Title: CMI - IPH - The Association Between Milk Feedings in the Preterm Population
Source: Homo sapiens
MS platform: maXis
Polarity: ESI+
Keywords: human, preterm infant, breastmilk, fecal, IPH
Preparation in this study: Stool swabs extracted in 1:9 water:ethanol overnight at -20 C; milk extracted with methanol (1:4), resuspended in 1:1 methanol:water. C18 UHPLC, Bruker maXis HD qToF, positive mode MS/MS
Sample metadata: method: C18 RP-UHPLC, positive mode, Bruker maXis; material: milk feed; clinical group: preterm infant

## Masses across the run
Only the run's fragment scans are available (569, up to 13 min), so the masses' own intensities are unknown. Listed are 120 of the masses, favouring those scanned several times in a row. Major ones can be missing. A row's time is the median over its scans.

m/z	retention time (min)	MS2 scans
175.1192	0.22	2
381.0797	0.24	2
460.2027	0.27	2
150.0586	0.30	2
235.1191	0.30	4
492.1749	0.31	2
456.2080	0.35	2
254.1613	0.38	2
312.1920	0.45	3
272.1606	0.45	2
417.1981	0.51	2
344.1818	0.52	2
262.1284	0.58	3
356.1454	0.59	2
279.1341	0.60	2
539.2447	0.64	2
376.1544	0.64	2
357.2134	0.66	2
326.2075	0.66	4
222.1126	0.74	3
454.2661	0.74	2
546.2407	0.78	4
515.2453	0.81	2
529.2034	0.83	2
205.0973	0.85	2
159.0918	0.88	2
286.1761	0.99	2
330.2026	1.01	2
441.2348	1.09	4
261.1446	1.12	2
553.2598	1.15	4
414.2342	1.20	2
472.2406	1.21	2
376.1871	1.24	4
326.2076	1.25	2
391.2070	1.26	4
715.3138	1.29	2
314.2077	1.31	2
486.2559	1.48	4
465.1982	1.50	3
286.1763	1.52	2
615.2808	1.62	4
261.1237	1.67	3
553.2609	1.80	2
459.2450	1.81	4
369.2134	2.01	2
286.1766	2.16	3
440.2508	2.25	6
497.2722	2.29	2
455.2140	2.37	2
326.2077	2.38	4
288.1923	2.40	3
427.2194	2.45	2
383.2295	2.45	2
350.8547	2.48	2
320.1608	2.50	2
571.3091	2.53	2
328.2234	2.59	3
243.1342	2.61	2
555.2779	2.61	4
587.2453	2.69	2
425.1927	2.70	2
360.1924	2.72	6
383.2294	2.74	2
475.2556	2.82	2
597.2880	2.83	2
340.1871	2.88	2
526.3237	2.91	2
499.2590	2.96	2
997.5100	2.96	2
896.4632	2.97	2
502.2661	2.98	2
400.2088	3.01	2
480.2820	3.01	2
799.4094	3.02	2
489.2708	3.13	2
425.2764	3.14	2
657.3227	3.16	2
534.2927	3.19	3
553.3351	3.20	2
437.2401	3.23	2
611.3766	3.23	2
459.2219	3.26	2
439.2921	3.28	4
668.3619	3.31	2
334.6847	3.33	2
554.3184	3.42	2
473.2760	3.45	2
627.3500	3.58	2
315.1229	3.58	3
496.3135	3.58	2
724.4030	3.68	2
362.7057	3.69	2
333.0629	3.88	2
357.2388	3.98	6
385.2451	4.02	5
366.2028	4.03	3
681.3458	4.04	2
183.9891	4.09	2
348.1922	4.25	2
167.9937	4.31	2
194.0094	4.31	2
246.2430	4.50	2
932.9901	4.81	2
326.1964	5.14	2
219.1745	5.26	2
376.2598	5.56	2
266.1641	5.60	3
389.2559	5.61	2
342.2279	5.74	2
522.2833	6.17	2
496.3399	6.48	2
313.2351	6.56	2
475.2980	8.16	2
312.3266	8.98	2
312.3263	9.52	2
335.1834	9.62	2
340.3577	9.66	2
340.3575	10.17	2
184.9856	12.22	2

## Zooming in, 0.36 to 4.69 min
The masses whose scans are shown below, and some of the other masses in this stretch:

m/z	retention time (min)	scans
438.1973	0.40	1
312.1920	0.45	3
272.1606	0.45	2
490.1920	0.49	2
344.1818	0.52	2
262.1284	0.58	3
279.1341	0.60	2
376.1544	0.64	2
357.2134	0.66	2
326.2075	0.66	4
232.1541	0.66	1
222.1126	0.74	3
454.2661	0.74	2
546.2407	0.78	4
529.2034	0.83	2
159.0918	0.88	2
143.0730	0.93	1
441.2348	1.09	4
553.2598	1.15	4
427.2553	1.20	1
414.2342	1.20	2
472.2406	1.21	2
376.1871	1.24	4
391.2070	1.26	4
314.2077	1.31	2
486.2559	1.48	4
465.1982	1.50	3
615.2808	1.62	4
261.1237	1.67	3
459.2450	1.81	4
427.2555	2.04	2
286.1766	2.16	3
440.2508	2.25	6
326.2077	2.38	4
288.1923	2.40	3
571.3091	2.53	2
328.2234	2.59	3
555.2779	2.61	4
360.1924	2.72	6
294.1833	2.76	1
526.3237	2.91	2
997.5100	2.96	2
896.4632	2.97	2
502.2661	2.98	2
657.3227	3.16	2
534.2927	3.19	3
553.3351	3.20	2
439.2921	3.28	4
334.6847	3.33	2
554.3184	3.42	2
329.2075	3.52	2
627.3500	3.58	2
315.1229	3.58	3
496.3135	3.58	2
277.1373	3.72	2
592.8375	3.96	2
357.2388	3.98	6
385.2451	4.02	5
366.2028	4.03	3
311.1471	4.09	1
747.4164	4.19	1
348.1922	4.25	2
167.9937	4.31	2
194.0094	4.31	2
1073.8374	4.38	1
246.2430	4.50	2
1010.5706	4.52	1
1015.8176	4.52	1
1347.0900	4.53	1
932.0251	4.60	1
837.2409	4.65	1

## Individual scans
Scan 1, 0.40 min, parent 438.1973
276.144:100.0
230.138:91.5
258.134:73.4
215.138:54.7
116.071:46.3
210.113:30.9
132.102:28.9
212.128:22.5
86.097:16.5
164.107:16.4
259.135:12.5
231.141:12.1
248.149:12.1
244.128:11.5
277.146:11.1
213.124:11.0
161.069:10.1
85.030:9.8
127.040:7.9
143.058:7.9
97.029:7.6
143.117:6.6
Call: Best ion formula, uncertain: C18H32NO11+. A better scan would help confirm this.
Fragment ions:
85.030 C4H5O2+
86.097 C5H12N+
97.029 C5H5O2+
116.071 C5H10NO2+
127.040 C6H7O3+
132.102 C6H14NO2+
164.107 C10H14NO+
210.113 C11H16NO3+
212.128 C11H18NO3+
248.149 C11H22NO5+ (C7H10O6 lost)
258.134 C12H20NO5+ (C6H12O6 lost)
276.144 C12H22NO6+ (C6H10O5 lost)
Ranked candidates for C18H33NO12 [M+H-H2O]+:
CC(C)CC(NCC1(O)OC(CO)C(OC2OC(CO)C(O)C(O)C2O)C1O)C(=O)O, p=0.08
CC(C)CC(NCC1(O)OCC(O)C(OC2OC(CO)C(O)C(O)C2O)C1O)C(=O)O, p=0.03
none of these, p=0.89

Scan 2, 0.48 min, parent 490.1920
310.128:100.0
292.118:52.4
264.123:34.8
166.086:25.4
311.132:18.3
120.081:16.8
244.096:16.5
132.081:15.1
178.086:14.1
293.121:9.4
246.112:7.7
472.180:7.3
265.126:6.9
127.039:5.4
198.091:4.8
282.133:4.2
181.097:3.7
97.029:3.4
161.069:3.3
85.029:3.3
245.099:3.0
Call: Ion C21H32NO12+, likely [M+H]+ of C21H31NO12; structure open.
Fragment ions:
120.081 C8H10N+
127.039 C6H7O3+
132.081 C9H10N+
166.086 C9H12NO2+
178.086 C10H12NO2+
264.123 C14H18NO4+
292.118 C15H18NO5+ (C6H14O7 lost)
Ranked candidates for C21H31NO12 [M+H]+:
O=C(O)C(Cc1ccccc1)NCC1(O)OCC(O)C(OC2OC(CO)C(O)C(O)C2O)C1O, p=0.24
O=C(O)C(Cc1ccccc1)NCC1(O)OC(CO)C(OC2OC(CO)C(O)C(O)C2O)C1O (in silico), p=0.06
none of these, p=0.70

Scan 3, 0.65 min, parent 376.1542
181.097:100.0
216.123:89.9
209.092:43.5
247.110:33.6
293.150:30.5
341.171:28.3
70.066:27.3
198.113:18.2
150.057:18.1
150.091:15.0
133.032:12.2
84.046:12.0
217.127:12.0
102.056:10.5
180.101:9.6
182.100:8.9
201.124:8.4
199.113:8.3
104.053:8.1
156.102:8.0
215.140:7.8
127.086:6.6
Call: [M+H]+ of C15H25N3O6S; a weak lead is Glu-Pro-Met, CSCCC(NC(=O)C1CCCN1C(=O)C(N)CCC(=O)O)C(=O)O or something close to it.
Fragment ions:
70.066 C4H8N+
84.046 C4H6NO+
102.056 C4H8NO2+
104.053 C4H10NS+
127.086 C6H11N2O+
133.032 C5H9O2S+
156.102 C8H14NO2+
181.097 C9H13N2O2+ (C6H13NO4S lost)
198.113 C10H16NO3+ (C5H10N2O3S lost)
199.113 C14H15O+
201.124 C9H17N2O3+ (C6H9NO3S lost)
215.140 C10H19N2O3+ (C5H7NO3S lost)
216.123 C10H18NO4+ (C5H8N2O2S lost)
293.150 C15H21N2O4+

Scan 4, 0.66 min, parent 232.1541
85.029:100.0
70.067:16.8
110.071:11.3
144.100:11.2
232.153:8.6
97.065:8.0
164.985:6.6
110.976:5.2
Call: Low-mass fragments fit 110.071 C5H8N3+, 97.065 C6H9O+. No confident formula. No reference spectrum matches.

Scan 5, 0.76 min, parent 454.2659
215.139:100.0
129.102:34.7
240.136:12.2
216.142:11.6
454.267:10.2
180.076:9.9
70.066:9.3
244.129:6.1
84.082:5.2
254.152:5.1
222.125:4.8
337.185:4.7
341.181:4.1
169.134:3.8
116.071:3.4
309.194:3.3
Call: Ion C21H36N5O6+, likely [M+H]+ of C21H35N5O6; structure open. Likely class: Polypeptides. A better scan would help confirm this.
Fragment ions:
70.066 C4H8N+
84.082 C5H10N+
129.102 C6H13N2O+
215.139 C10H19N2O3+
222.125 C11H16N3O2+
240.136 C11H18N3O3+
244.129 C10H18N3O4+
454.267 precursor
Ranked candidates for C21H35N5O6 [M+H]+:
CC(C)C(NC(=O)C1CCCN1C(=O)C(CCCCN)NC(=O)C1CCC(=O)N1)C(=O)O (in silico), p=0.20
none of these, p=0.80

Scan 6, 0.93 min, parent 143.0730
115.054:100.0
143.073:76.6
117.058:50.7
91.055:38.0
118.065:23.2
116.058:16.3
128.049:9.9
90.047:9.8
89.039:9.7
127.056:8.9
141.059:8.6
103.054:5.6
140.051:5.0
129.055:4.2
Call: Low-mass fragments fit 115.054 C9H7+, 103.054 C8H7+, 91.055 C7H7+, 89.039 C7H5+. Often a marker: 91.055 (benzyl or tropylium); isomers are possible. No confident formula. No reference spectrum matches.

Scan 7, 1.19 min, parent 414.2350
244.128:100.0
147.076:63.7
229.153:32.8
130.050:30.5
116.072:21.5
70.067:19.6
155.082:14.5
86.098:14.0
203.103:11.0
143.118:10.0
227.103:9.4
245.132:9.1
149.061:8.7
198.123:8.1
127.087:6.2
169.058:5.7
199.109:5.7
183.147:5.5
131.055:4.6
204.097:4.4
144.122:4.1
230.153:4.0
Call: Ion C18H32N5O6+, likely [M+H]+ of C18H31N5O6; structure open. Likely class: Polypeptides.
Fragment ions:
116.072 C5H10NO2+
127.087 C6H11N2O+
130.050 C5H8NO3+
143.118 C7H15N2O+
147.076 C5H11N2O3+
149.061 C9H9O2+
155.082 C7H11N2O2+
199.109 C9H15N2O3+
203.103 C8H15N2O4+
227.103 C10H15N2O4+ (C8H17N3O2 lost)
Ranked candidates for C18H31N5O6 [M+H]+:
CC(C)CC(NC(=O)CN)C(=O)N1CCCC1C(=O)NC(CCC(N)=O)C(=O)O (in silico), p=0.06
CCC(C)C(NC(=O)CN)C(=O)N1CCCC1C(=O)NC(CCC(N)=O)C(=O)O (in silico), p=0.05
none of these, p=0.89

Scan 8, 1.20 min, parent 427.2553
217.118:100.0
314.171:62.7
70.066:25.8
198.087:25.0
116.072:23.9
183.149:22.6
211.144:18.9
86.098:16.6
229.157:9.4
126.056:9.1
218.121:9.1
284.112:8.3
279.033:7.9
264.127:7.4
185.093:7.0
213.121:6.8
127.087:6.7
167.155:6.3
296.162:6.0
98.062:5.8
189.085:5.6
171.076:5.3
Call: Ion C20H35N4O6+, likely [M+H]+ of C20H34N4O6; structure open. Likely class: Polypeptides.
Fragment ions:
86.098 C5H12N+
116.072 C5H10NO2+
126.056 C6H8NO2+
127.087 C6H11N2O+
167.155 C10H19N2+
171.076 C7H11N2O3+
183.149 C10H19N2O+
185.093 C8H13N2O3+
198.087 C8H12N3O3+
296.162 C14H22N3O4+ (C6H13NO2 lost)
314.171 C14H24N3O5+ (C6H11NO lost)
Ranked candidates for C20H34N4O6 [M+H]+:
CCC(C)C(N)C(=O)N1CCCC1C(=O)N1CCCC1C(=O)NC(C(=O)O)C(C)O (in silico), p=0.06
CC(C)CC(N)C(=O)N1CCCC1C(=O)N1CCCC1C(=O)NC(C(=O)O)C(C)O (in silico), p=0.05
none of these, p=0.89

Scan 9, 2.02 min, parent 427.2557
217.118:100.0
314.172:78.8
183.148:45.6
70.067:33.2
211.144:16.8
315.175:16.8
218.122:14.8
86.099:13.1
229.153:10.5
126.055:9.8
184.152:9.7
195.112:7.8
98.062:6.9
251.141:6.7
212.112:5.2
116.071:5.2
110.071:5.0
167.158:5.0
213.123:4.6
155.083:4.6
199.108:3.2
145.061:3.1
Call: Composition C20H35N4O6+; not identified further. A better scan would help confirm this.

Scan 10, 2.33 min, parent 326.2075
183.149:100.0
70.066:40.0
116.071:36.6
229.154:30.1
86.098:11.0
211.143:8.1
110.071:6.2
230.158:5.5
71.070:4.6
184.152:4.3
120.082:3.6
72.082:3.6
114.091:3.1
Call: Best ion formula, uncertain: C16H28N3O4+. The call may need more than this one scan.
Fragment ions:
70.066 C4H8N+
86.098 C5H12N+
110.071 C5H8N3+
116.071 C5H10NO2+
229.154 C11H21N2O3+ (C5H7NO lost)

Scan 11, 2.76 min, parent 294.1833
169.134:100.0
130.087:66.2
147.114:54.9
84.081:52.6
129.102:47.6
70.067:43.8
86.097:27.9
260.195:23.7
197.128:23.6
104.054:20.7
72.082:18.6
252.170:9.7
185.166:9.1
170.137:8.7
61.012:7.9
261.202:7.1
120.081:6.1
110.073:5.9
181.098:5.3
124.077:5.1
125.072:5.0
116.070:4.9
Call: Low-mass fragments fit 169.134 C9H17N2O+, 147.114 C6H15N2O2+, 130.087 C6H12NO2+, 84.081 C5H10N+. Often a marker: 84.081 (lysine or pipecolate immonium); isomers are possible. No confident formula. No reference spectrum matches.

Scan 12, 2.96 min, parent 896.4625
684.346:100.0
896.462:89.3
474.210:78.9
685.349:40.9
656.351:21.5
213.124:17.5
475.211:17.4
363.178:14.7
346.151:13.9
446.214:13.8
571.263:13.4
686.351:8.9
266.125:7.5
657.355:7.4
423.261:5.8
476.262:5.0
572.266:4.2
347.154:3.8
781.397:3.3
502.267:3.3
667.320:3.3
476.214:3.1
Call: Best ion formula, uncertain: C42H62N11O11+.
Fragment ions:
213.124 C10H17N2O3+
896.462 precursor

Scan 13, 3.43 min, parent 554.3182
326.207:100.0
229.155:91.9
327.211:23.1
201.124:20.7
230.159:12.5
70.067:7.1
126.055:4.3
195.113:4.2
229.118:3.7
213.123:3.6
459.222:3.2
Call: Ion C26H44N5O8+, likely [M+H]+ of C26H43N5O8; structure open.

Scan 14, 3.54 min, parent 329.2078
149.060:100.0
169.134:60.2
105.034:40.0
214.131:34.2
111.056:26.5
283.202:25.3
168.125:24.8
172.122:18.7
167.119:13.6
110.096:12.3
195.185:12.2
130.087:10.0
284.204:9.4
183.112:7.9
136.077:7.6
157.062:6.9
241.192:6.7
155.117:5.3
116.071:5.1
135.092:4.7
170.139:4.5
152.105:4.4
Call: Neutral losses: CH2O2 to 283.202. Formula candidates: C16H29N2O5+, score 0.81. The first would be C16H28N2O5 as [M+H]+. Under C16H29N2O5+: peaks explained: 283.202 C15H27N2O3+, 241.192 C13H25N2O2+, 169.134 C9H17N2O+, 167.119 C9H15N2O+, 157.062 C6H9N2O3+, 149.060 C9H9O2+, 136.077 C8H10NO+, 135.092 C8H11N2+, 130.087 C6H12NO2+, 116.071 C5H10NO2+, 111.056 C5H7N2O+, 110.096 C7H12N+, 105.034 C7H5O+. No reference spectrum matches.

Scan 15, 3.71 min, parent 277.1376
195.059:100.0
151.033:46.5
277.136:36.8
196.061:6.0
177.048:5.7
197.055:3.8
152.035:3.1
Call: Ion C15H21N2OS+, likely [M+H]+ of C15H20N2OS; structure open.
Fragment ions:
151.033 C7H7N2S+ (C8H14O lost)
177.048 C9H9N2S+ (C6H12O lost)
195.059 C9H11N2OS+ (C6H10 lost)
277.136 precursor
Ranked candidates for C15H20N2OS [M+H]+:
2-(2-cyclohexylsulfanylbenzimidazol-1-yl)ethanol, OCCn1c(SC2CCCCC2)nc2ccccc21, p=0.36
none of these, p=0.64

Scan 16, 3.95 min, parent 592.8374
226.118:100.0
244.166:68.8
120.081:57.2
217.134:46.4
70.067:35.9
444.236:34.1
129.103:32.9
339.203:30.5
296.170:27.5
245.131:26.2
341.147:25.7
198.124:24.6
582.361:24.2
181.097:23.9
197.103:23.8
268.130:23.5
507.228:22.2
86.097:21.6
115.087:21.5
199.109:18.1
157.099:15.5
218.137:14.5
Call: Low-mass fragments fit 120.081 C8H10N+, 115.087 C5H11N2O+. Often a marker: 120.081 (phenylalanine immonium); isomers are possible. No confident formula. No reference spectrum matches.

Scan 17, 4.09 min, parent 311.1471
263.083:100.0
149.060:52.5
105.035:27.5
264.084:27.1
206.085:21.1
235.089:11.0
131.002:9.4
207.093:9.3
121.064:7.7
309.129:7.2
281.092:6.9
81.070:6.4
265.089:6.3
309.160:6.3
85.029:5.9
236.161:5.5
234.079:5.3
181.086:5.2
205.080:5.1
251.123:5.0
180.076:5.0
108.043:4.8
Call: Low-mass fragments fit 85.029 C4H5O2+, 81.070 C6H9+. No confident formula. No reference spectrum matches.

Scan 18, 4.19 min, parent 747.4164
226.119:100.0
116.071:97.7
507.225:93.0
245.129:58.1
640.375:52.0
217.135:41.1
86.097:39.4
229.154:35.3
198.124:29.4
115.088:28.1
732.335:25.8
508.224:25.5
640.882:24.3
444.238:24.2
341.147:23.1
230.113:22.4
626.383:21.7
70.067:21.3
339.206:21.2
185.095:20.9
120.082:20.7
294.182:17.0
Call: Low-mass fragments fit 116.071 C5H10NO2+. No confident formula. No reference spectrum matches.

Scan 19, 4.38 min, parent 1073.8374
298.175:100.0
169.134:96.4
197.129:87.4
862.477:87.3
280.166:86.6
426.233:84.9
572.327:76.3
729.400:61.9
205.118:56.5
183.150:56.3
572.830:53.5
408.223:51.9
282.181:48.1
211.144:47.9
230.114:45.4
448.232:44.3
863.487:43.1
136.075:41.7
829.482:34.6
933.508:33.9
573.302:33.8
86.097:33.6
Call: Low-mass fragments fit 169.134 C9H17N2O+. No confident formula. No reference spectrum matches.

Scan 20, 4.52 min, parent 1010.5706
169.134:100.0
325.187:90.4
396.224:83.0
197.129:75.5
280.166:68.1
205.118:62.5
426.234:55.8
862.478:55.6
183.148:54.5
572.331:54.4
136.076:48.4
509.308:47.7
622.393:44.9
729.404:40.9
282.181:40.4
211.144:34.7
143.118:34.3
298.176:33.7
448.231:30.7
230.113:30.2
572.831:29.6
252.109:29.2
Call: Low-mass fragments fit 143.118 C7H15N2O+, 136.076 C8H10NO+. Often a marker: 136.076 (tyrosine immonium); isomers are possible. No confident formula. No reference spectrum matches.

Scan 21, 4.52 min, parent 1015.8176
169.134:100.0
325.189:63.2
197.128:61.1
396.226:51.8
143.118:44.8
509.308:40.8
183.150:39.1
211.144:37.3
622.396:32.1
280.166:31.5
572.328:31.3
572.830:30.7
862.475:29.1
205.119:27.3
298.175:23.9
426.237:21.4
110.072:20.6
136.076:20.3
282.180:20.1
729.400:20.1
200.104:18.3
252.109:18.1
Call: Low-mass fragments fit 169.134 C9H17N2O+, 143.118 C7H15N2O+, 136.076 C8H10NO+, 110.072 C5H8N3+. Often a marker: 136.076 (tyrosine immonium), 110.072 (histidine immonium); isomers are possible. No confident formula. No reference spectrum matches.

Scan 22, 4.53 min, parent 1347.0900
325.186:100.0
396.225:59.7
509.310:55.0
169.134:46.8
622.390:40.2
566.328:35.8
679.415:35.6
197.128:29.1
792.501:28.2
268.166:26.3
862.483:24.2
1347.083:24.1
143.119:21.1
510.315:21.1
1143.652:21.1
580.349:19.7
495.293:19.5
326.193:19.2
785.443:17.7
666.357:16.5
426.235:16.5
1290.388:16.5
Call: Low-mass fragments fit 169.134 C9H17N2O+, 143.119 C7H15N2O+. No confident formula. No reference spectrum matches.

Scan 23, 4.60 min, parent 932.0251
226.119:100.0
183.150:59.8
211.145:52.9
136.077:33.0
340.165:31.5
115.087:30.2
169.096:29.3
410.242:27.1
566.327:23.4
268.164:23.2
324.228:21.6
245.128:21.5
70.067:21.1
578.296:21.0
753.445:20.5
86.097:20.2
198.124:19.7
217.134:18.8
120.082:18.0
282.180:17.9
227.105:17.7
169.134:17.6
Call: Low-mass fragments fit 169.134 C9H17N2O+, 136.077 C8H10NO+, 120.082 C8H10N+, 115.087 C5H11N2O+, 86.097 C5H12N+. Often a marker: 136.077 (tyrosine immonium), 120.082 (phenylalanine immonium), 86.097 (leucine or isoleucine immonium); isomers are possible. No confident formula. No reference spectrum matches.

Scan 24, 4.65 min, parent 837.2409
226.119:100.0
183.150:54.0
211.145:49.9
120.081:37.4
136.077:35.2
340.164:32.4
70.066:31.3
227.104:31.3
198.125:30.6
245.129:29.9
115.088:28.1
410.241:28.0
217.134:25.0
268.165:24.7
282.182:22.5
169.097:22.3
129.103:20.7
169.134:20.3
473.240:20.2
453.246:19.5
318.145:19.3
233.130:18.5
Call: Low-mass fragments fit 169.134 C9H17N2O+, 169.097 C8H13N2O2+, 136.077 C8H10NO+, 129.103 C6H13N2O+, 120.081 C8H10N+. Often a marker: 136.077 (tyrosine immonium), 120.081 (phenylalanine immonium); isomers are possible. No confident formula. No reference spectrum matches.

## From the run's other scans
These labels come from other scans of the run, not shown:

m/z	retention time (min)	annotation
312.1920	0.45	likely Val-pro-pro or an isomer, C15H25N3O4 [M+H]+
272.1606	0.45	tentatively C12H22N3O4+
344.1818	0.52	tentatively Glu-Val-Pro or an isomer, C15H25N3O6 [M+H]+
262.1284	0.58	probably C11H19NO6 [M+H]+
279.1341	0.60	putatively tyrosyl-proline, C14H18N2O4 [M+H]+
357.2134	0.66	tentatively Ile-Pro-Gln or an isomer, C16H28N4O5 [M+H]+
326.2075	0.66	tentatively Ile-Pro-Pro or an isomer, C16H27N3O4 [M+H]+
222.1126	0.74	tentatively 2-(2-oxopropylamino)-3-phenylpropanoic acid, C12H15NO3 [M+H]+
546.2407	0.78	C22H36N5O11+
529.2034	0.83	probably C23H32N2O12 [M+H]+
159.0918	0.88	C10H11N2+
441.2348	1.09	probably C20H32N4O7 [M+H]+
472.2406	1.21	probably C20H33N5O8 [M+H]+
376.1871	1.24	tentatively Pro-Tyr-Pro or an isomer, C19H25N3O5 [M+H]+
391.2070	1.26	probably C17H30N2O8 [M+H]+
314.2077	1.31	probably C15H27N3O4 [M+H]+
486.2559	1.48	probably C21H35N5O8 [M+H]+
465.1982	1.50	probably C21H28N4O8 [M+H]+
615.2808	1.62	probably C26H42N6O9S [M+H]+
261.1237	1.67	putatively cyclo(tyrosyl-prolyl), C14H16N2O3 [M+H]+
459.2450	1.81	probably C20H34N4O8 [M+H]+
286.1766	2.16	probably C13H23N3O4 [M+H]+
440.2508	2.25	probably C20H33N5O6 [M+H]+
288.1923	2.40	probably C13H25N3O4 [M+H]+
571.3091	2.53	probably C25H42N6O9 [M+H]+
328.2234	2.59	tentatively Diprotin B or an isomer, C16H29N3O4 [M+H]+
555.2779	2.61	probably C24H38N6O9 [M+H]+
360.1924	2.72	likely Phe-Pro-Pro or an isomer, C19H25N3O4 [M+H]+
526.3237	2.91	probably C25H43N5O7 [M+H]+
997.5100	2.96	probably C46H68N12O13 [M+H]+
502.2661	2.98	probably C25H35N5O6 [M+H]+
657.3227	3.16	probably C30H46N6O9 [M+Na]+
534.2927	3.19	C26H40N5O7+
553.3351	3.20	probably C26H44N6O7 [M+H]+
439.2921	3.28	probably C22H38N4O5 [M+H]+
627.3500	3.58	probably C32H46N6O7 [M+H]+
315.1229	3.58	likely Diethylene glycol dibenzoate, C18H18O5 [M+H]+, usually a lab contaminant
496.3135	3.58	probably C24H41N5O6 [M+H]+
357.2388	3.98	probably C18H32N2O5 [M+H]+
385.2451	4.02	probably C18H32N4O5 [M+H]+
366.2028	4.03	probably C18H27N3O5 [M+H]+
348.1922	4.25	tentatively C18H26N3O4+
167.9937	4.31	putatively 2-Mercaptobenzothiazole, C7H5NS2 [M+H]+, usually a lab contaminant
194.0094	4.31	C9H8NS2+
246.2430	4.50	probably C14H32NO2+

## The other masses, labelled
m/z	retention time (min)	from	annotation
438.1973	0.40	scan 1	tentatively C18H32NO11+
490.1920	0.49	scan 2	probably C21H31NO12 [M+H]+
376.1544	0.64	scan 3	tentatively Glu-Pro-Met or an isomer, C15H25N3O6S [M+H]+
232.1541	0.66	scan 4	unlabelled
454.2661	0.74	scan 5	probably C21H35N5O6 [M+H]+
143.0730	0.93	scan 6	unlabelled
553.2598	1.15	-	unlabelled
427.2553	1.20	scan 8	probably C20H34N4O6 [M+H]+
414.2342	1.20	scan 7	probably C18H31N5O6 [M+H]+
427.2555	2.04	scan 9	probably C20H35N4O6+
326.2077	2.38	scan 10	tentatively C16H28N3O4+
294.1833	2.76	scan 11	unlabelled
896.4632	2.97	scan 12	tentatively C42H62N11O11+
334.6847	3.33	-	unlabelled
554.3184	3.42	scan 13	probably C26H43N5O8 [M+H]+
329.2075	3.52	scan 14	unlabelled
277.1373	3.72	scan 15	probably C15H20N2OS [M+H]+
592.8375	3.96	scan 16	unlabelled
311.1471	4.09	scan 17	unlabelled
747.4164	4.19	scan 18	unlabelled
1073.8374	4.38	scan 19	unlabelled
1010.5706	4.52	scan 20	unlabelled
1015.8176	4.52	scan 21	unlabelled
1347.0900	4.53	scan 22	unlabelled
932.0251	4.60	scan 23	unlabelled
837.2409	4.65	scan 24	unlabelled